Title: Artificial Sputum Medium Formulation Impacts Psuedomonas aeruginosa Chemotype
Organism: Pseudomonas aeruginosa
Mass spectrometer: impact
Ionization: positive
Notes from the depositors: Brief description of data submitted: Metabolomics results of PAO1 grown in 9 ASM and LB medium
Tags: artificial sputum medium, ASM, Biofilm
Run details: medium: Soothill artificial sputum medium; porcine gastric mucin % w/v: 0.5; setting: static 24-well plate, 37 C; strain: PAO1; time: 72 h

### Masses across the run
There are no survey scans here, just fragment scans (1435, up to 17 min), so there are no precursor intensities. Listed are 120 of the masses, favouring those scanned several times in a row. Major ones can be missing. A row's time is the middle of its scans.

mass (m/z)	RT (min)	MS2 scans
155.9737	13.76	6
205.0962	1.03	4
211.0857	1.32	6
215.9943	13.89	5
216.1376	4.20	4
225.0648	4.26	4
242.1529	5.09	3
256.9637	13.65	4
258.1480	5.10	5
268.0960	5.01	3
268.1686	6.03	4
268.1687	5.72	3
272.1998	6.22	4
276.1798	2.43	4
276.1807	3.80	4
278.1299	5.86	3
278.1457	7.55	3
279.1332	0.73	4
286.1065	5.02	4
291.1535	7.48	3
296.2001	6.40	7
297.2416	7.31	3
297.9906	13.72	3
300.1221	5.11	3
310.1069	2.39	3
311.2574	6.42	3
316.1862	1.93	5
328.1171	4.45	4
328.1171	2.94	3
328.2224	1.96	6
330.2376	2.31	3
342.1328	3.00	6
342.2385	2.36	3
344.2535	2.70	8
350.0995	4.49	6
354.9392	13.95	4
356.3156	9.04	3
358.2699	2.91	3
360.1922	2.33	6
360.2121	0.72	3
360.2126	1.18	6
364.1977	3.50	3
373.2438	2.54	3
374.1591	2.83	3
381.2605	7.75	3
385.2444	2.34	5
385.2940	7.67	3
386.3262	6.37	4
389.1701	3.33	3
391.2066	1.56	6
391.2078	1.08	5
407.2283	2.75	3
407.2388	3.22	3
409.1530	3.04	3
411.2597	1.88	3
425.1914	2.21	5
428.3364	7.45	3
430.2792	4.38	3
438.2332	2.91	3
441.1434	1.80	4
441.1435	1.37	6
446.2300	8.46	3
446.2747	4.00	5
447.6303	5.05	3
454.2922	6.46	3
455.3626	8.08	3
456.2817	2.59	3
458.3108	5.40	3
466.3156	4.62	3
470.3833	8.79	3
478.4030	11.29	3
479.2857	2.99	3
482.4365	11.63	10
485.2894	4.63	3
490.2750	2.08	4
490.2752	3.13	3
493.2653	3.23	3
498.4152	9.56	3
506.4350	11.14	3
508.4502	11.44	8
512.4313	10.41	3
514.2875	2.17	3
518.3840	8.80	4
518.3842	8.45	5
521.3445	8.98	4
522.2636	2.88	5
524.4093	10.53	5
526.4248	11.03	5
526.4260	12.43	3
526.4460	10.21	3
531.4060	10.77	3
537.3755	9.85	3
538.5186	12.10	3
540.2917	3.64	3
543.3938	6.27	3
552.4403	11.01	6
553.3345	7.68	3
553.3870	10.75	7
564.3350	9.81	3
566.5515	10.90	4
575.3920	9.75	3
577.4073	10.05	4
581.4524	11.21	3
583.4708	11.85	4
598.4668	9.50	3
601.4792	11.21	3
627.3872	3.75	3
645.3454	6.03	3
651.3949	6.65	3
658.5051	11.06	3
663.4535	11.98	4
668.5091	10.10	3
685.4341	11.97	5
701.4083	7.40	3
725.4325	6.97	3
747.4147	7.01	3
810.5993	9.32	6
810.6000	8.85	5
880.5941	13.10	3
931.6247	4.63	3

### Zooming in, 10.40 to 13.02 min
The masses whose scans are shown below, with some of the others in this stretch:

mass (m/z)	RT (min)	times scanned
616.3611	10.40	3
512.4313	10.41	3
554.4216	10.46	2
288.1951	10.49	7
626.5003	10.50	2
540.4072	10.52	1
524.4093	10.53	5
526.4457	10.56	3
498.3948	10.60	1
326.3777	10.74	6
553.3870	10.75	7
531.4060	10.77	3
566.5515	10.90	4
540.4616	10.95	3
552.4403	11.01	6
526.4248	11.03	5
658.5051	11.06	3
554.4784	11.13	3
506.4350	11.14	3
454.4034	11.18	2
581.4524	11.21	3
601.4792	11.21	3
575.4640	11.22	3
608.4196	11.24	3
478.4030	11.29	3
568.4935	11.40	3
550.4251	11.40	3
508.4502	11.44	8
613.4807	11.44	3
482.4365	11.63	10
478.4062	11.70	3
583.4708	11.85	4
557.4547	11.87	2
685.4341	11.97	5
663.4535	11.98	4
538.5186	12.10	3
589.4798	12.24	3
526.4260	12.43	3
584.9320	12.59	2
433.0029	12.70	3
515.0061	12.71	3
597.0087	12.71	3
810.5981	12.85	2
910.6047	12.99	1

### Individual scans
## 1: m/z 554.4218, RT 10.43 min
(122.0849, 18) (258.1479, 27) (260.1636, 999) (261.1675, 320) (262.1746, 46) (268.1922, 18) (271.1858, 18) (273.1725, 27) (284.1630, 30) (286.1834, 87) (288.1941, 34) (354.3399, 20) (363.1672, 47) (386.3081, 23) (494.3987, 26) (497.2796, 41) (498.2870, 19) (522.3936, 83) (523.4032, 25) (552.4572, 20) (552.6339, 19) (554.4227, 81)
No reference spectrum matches. Formula candidates: C32H60NO4S+ 0.10.

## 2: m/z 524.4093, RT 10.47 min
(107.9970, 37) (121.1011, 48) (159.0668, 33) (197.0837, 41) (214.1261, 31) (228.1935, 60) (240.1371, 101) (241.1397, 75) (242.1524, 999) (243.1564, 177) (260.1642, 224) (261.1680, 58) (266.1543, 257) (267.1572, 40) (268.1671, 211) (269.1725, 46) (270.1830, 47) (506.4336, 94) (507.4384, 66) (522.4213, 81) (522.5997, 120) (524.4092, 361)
Tentative composition C34H54NO3+. This scan alone may not settle the call.
Annotated peaks:
  524.4092: precursor
  270.1830: C18H24NO+
  268.1671: C18H22NO+
  266.1543: C18H20NO+
  260.1642: C16H22NO2+
  242.1524: C16H20NO+
  240.1371: C16H18NO+
  121.1011: C9H13+
Candidates for C34H53NO3 [M+H]+, with the chance of each:
  CCCCCCCCC=CCCCCCCCC(=O)OCCCCCCCc1cc(=O)c2ccccc2[nH]1 (in silico) (13%)
  something else (87%)

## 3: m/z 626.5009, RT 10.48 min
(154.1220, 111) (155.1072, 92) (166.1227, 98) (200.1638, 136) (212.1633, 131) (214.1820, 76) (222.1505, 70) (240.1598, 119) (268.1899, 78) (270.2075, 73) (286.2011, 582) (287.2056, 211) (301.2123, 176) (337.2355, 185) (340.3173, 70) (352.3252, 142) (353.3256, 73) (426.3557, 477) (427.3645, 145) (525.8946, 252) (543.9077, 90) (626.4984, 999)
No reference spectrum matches. No formula scored well. Small ions: 166.1227 C10H16NO+, 155.1072 C9H15O2+.

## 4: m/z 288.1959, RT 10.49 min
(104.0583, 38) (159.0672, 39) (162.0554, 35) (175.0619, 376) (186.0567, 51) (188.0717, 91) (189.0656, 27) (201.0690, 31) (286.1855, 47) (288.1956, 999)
Composition C18H26NO2+; not identified further. This scan alone may not settle the call.
Annotated peaks:
  288.1956: precursor
  175.0619: C10H9NO2+•
  162.0554: C9H8NO2+
  159.0672: C10H9NO+•

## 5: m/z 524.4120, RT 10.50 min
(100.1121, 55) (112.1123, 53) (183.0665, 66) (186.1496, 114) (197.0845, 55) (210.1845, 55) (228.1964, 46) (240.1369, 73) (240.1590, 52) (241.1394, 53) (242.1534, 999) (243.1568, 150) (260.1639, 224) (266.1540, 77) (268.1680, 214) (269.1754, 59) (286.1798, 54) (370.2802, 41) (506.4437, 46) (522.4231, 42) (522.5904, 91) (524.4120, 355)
Tentative composition C34H54NO3+. This scan alone may not settle the call.
Annotated peaks:
  524.4120: precursor
  286.1798: C18H24NO2+
  268.1680: C18H22NO+
  266.1540: C18H20NO+
  260.1639: C16H22NO2+
  242.1534: C16H20NO+
  240.1590: C13H22NO3+
  240.1369: C16H18NO+
  228.1964: C13H26NO2+
  210.1845: C13H24NO+
  112.1123: C7H14N+
  100.1121: C6H14N+
Candidates for C34H53NO3 [M+H]+, with the chance of each:
  CCCCCCCCC=CCCCCCCCC(=O)OCCCCCCCc1cc(=O)c2ccccc2[nH]1 (in silico) (13%)
  something else (87%)

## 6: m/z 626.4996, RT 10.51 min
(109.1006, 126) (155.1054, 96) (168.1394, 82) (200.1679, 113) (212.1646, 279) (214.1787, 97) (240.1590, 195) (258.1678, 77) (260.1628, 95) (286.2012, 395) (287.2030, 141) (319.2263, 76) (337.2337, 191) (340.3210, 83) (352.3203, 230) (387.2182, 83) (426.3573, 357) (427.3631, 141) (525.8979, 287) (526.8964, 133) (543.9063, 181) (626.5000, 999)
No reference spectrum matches. No formula scored well. Small ions: 109.1006 C8H13+.

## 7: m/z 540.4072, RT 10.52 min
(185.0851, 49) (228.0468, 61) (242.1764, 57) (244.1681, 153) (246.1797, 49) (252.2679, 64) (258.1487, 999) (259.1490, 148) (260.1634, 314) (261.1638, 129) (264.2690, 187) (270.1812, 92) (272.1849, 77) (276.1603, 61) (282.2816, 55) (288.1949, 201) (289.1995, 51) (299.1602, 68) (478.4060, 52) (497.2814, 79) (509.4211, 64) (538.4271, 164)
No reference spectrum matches. Formula candidates: C27H58NO9+ 0.19.

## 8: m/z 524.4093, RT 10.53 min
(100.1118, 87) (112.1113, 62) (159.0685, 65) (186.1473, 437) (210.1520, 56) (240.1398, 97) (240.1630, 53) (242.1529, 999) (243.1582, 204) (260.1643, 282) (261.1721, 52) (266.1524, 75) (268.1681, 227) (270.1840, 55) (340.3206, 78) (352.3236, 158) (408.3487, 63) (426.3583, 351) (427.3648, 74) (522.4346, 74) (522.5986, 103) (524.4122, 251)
Ion C34H54NO3+, likely [M+H]+ of C34H53NO3; structure open. This scan alone may not settle the call.
Annotated peaks:
  524.4122: precursor
  408.3487: C25H46NO3+
  340.3206: C21H42NO2+
  270.1840: C18H24NO+
  268.1681: C18H22NO+
  266.1524: C18H20NO+
  260.1643: C16H22NO2+
  242.1529: C16H20NO+
  186.1473: C10H20NO2+
  112.1113: C7H14N+
  100.1118: C6H14N+
Candidates for C34H53NO3 [M+H]+, with the chance of each:
  CCCCCCCCC=CCCCCCCCC(=O)OCCCCCCCc1cc(=O)c2ccccc2[nH]1 (in silico) (15%)
  something else (85%)

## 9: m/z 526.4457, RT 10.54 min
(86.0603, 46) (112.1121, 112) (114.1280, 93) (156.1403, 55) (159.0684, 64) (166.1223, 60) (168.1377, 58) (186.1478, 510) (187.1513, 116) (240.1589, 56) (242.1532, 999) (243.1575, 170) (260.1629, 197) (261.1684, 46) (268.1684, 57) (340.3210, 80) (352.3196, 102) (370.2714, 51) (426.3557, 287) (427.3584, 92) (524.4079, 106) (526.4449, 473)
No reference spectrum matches. Formula candidates: C31H60NO5+ 0.72. Under C31H60NO5+: assigned ions: 426.3557 C25H48NO4+, 352.3196 C22H42NO2+, 340.3210 C21H42NO2+, 260.1629 C16H22NO2+, 242.1532 C16H20NO+, 240.1589 C13H22NO3+, 186.1478 C10H20NO2+, 168.1377 C10H18NO+, 166.1223 C10H16NO+.

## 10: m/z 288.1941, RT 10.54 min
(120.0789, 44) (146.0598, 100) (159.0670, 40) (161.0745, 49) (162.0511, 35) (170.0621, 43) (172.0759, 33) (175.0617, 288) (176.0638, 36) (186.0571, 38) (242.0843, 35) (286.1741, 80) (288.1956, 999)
Composition C18H26NO2+; not identified further. Class: Quinolines and derivatives. This scan alone may not settle the call.
Annotated peaks:
  288.1956: precursor
  175.0617: C10H9NO2+•
  172.0759: C11H10NO+
  159.0670: C10H9NO+•
  146.0598: C9H8NO+

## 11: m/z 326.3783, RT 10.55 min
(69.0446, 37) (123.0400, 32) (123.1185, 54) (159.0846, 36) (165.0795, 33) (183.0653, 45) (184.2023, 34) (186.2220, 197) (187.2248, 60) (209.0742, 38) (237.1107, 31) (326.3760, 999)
Tentatively Didecyl-dimethylammonium, CCCCCCCCCC[N+](C)(C)CCCCCCCCCC or a related isomer (C22H48N, [M]+).

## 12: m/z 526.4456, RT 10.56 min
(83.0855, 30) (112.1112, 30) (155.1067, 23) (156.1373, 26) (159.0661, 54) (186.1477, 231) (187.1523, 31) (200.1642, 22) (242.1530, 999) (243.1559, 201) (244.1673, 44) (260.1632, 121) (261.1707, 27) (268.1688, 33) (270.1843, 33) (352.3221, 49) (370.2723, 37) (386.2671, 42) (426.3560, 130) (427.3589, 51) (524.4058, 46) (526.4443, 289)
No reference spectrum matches. Formula candidates: C31H60NO5+ 0.61. Under C31H60NO5+: fragments: 426.3560 C25H48NO4+, 352.3221 C22H42NO2+, 260.1632 C16H22NO2+, 244.1673 C16H22NO+, 242.1530 C16H20NO+, 186.1477 C10H20NO2+.

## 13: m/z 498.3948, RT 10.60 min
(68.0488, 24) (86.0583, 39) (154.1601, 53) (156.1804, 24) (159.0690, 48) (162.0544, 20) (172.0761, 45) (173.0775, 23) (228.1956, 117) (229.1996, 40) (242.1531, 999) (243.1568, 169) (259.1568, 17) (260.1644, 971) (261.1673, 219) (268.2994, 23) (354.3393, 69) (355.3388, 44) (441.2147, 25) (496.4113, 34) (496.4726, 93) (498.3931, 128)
Ion C32H52NO3+, likely [M+H]+ of C32H51NO3; structure open.
Annotated peaks:
  498.3931: precursor
  260.1644: C16H22NO2+
  242.1531: C16H20NO+
  228.1956: C13H26NO2+
  172.0761: C11H10NO+
Candidates for C32H51NO3 [M+H]+, with the chance of each:
  CCCCCCCCCCCCCCCC(=O)OCCCCCCCc1cc(=O)c2ccccc2[nH]1 (in silico) (13%)
  something else (87%)

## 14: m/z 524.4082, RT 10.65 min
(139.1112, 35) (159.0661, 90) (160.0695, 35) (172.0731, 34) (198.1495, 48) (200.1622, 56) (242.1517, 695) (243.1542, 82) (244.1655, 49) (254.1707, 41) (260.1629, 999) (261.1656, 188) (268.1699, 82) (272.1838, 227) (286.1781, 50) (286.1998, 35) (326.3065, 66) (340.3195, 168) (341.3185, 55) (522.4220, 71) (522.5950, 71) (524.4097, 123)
Ion C34H54NO3+, likely [M+H]+ of C34H53NO3; structure open.
Annotated peaks:
  524.4097: precursor
  341.3185: C25H41+
  340.3195: C21H42NO2+
  326.3065: C20H40NO2+
  286.1781: C18H24NO2+
  268.1699: C18H22NO+
  260.1629: C16H22NO2+
  242.1517: C16H20NO+
  198.1495: C11H20NO2+
Candidates for C34H53NO3 [M+H]+, with the chance of each:
  CCCCCCCCC=CCCCCCCCC(=O)OCCCCCCCc1cc(=O)c2ccccc2[nH]1 (in silico) (18%)
  something else (82%)

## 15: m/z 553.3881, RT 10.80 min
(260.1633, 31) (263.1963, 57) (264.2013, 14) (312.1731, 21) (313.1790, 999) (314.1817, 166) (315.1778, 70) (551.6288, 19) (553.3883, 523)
Ion C30H58NaO5S+, likely [M+Na]+ of C30H58O5S; structure open.
Annotated peaks:
  553.3883: precursor
  313.1790: C15H30NaO3S+
  263.1963: C15H28NaO2+
Candidates for C30H58O5S [M+Na]+, with the chance of each:
  Didodecyl 3,3'-sulphinylbispropionate, CCCCCCCCCCCCOC(=O)CC[S+]([O-])CCC(=O)OCCCCCCCCCCCC (37%)
  something else (63%)

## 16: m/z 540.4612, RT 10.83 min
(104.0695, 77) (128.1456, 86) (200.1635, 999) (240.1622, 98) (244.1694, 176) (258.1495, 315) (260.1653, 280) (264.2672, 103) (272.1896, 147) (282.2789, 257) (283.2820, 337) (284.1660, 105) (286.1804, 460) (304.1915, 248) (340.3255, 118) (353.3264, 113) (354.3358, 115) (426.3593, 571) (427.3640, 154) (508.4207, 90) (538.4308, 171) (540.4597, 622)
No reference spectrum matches. Formula candidates: C32H62NO5+ 0.62. Under C32H62NO5+: peaks explained: 426.3593 C25H48NO4+, 354.3358 C22H44NO2+, 282.2789 C18H36NO+, 264.2672 C18H34N+, 260.1653 C16H22NO2+, 244.1694 C16H22NO+, 200.1635 C11H22NO2+.

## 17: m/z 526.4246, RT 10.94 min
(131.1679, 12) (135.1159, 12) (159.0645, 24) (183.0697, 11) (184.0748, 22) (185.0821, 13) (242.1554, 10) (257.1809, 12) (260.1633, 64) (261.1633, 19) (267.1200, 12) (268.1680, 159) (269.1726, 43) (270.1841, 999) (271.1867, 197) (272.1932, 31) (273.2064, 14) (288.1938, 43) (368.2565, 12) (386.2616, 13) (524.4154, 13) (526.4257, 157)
Ion C34H56NO3+, likely [M+H]+ of C34H55NO3; structure open.
Annotated peaks:
  526.4257: precursor
  288.1938: C18H26NO2+
  270.1841: C18H24NO+
  268.1680: C18H22NO+
  260.1633: C16H22NO2+
Candidates for C34H55NO3 [M+H]+, with the chance of each:
  CCCCCCCCCCCCCCCC(=O)OCCCCCCCCCc1cc(=O)c2ccccc2[nH]1 (in silico) (13%)
  something else (87%)

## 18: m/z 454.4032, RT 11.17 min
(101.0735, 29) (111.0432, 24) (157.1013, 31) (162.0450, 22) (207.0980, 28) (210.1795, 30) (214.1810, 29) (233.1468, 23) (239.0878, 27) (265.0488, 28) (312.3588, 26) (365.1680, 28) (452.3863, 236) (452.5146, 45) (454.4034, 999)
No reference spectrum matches. Formula candidates: C31H52NO+ 0.29. Small ions: 157.1013 C12H13+.

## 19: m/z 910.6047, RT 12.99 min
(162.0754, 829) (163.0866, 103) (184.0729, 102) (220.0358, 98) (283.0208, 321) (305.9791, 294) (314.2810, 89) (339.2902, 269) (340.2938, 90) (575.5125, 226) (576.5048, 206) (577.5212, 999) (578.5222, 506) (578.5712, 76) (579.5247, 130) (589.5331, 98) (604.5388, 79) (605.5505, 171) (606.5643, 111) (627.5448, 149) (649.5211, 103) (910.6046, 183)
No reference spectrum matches. No formula scored well.

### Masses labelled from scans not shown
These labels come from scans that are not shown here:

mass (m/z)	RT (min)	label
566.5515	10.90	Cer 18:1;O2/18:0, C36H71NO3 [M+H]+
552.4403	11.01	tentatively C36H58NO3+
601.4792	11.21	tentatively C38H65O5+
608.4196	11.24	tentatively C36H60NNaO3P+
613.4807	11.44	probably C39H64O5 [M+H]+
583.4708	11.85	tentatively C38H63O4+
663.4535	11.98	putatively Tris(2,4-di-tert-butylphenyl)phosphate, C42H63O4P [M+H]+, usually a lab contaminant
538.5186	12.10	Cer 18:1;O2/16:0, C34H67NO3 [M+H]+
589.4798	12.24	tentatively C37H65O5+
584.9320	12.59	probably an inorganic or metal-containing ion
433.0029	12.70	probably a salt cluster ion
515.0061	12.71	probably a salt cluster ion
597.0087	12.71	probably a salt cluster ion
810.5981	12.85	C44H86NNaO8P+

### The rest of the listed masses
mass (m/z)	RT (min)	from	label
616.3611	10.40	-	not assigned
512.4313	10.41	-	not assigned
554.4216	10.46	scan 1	not assigned
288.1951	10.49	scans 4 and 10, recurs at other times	probably C18H26NO2+ (perhaps background, or a peak's tail)
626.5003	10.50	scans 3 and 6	not assigned
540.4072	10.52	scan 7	not assigned
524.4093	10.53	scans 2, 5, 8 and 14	probably C34H53NO3 [M+H]+
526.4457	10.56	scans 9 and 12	not assigned
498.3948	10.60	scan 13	probably C32H51NO3 [M+H]+
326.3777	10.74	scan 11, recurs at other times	tentatively Didecyl-dimethylammonium or an isomer, C22H48N [M]+, usually a lab contaminant (perhaps background, or a peak's tail)
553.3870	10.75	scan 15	probably C30H58O5S [M+Na]+
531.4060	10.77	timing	probably [M+H]+ of the molecule that gives 553.3870 (C30H58O5S)
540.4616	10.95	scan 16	not assigned
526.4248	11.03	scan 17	probably C34H55NO3 [M+H]+
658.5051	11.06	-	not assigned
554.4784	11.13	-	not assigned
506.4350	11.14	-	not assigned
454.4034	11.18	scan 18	not assigned
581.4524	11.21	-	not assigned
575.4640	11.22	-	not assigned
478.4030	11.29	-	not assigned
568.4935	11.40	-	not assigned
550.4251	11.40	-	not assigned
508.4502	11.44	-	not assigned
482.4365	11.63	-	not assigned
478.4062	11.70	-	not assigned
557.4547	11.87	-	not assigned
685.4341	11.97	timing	probably [M+Na]+ of the molecule that gives 663.4535 (putatively Tris(2,4-di-tert-butylphenyl)phosphate), usually a lab contaminant
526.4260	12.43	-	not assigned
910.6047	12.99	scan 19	not assigned

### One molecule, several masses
- At 10.75 min, 2 masses probably come from one molecule, C30H58O5S: 553.3870 [M+Na]+ and 531.4060 [M+H]+.
- At 11.98 min, 2 masses probably come from one molecule, putatively Tris(2,4-di-tert-butylphenyl)phosphate (C42H63O4P), usually a lab contaminant: 663.4535 [M+H]+ and 685.4341 [M+Na]+.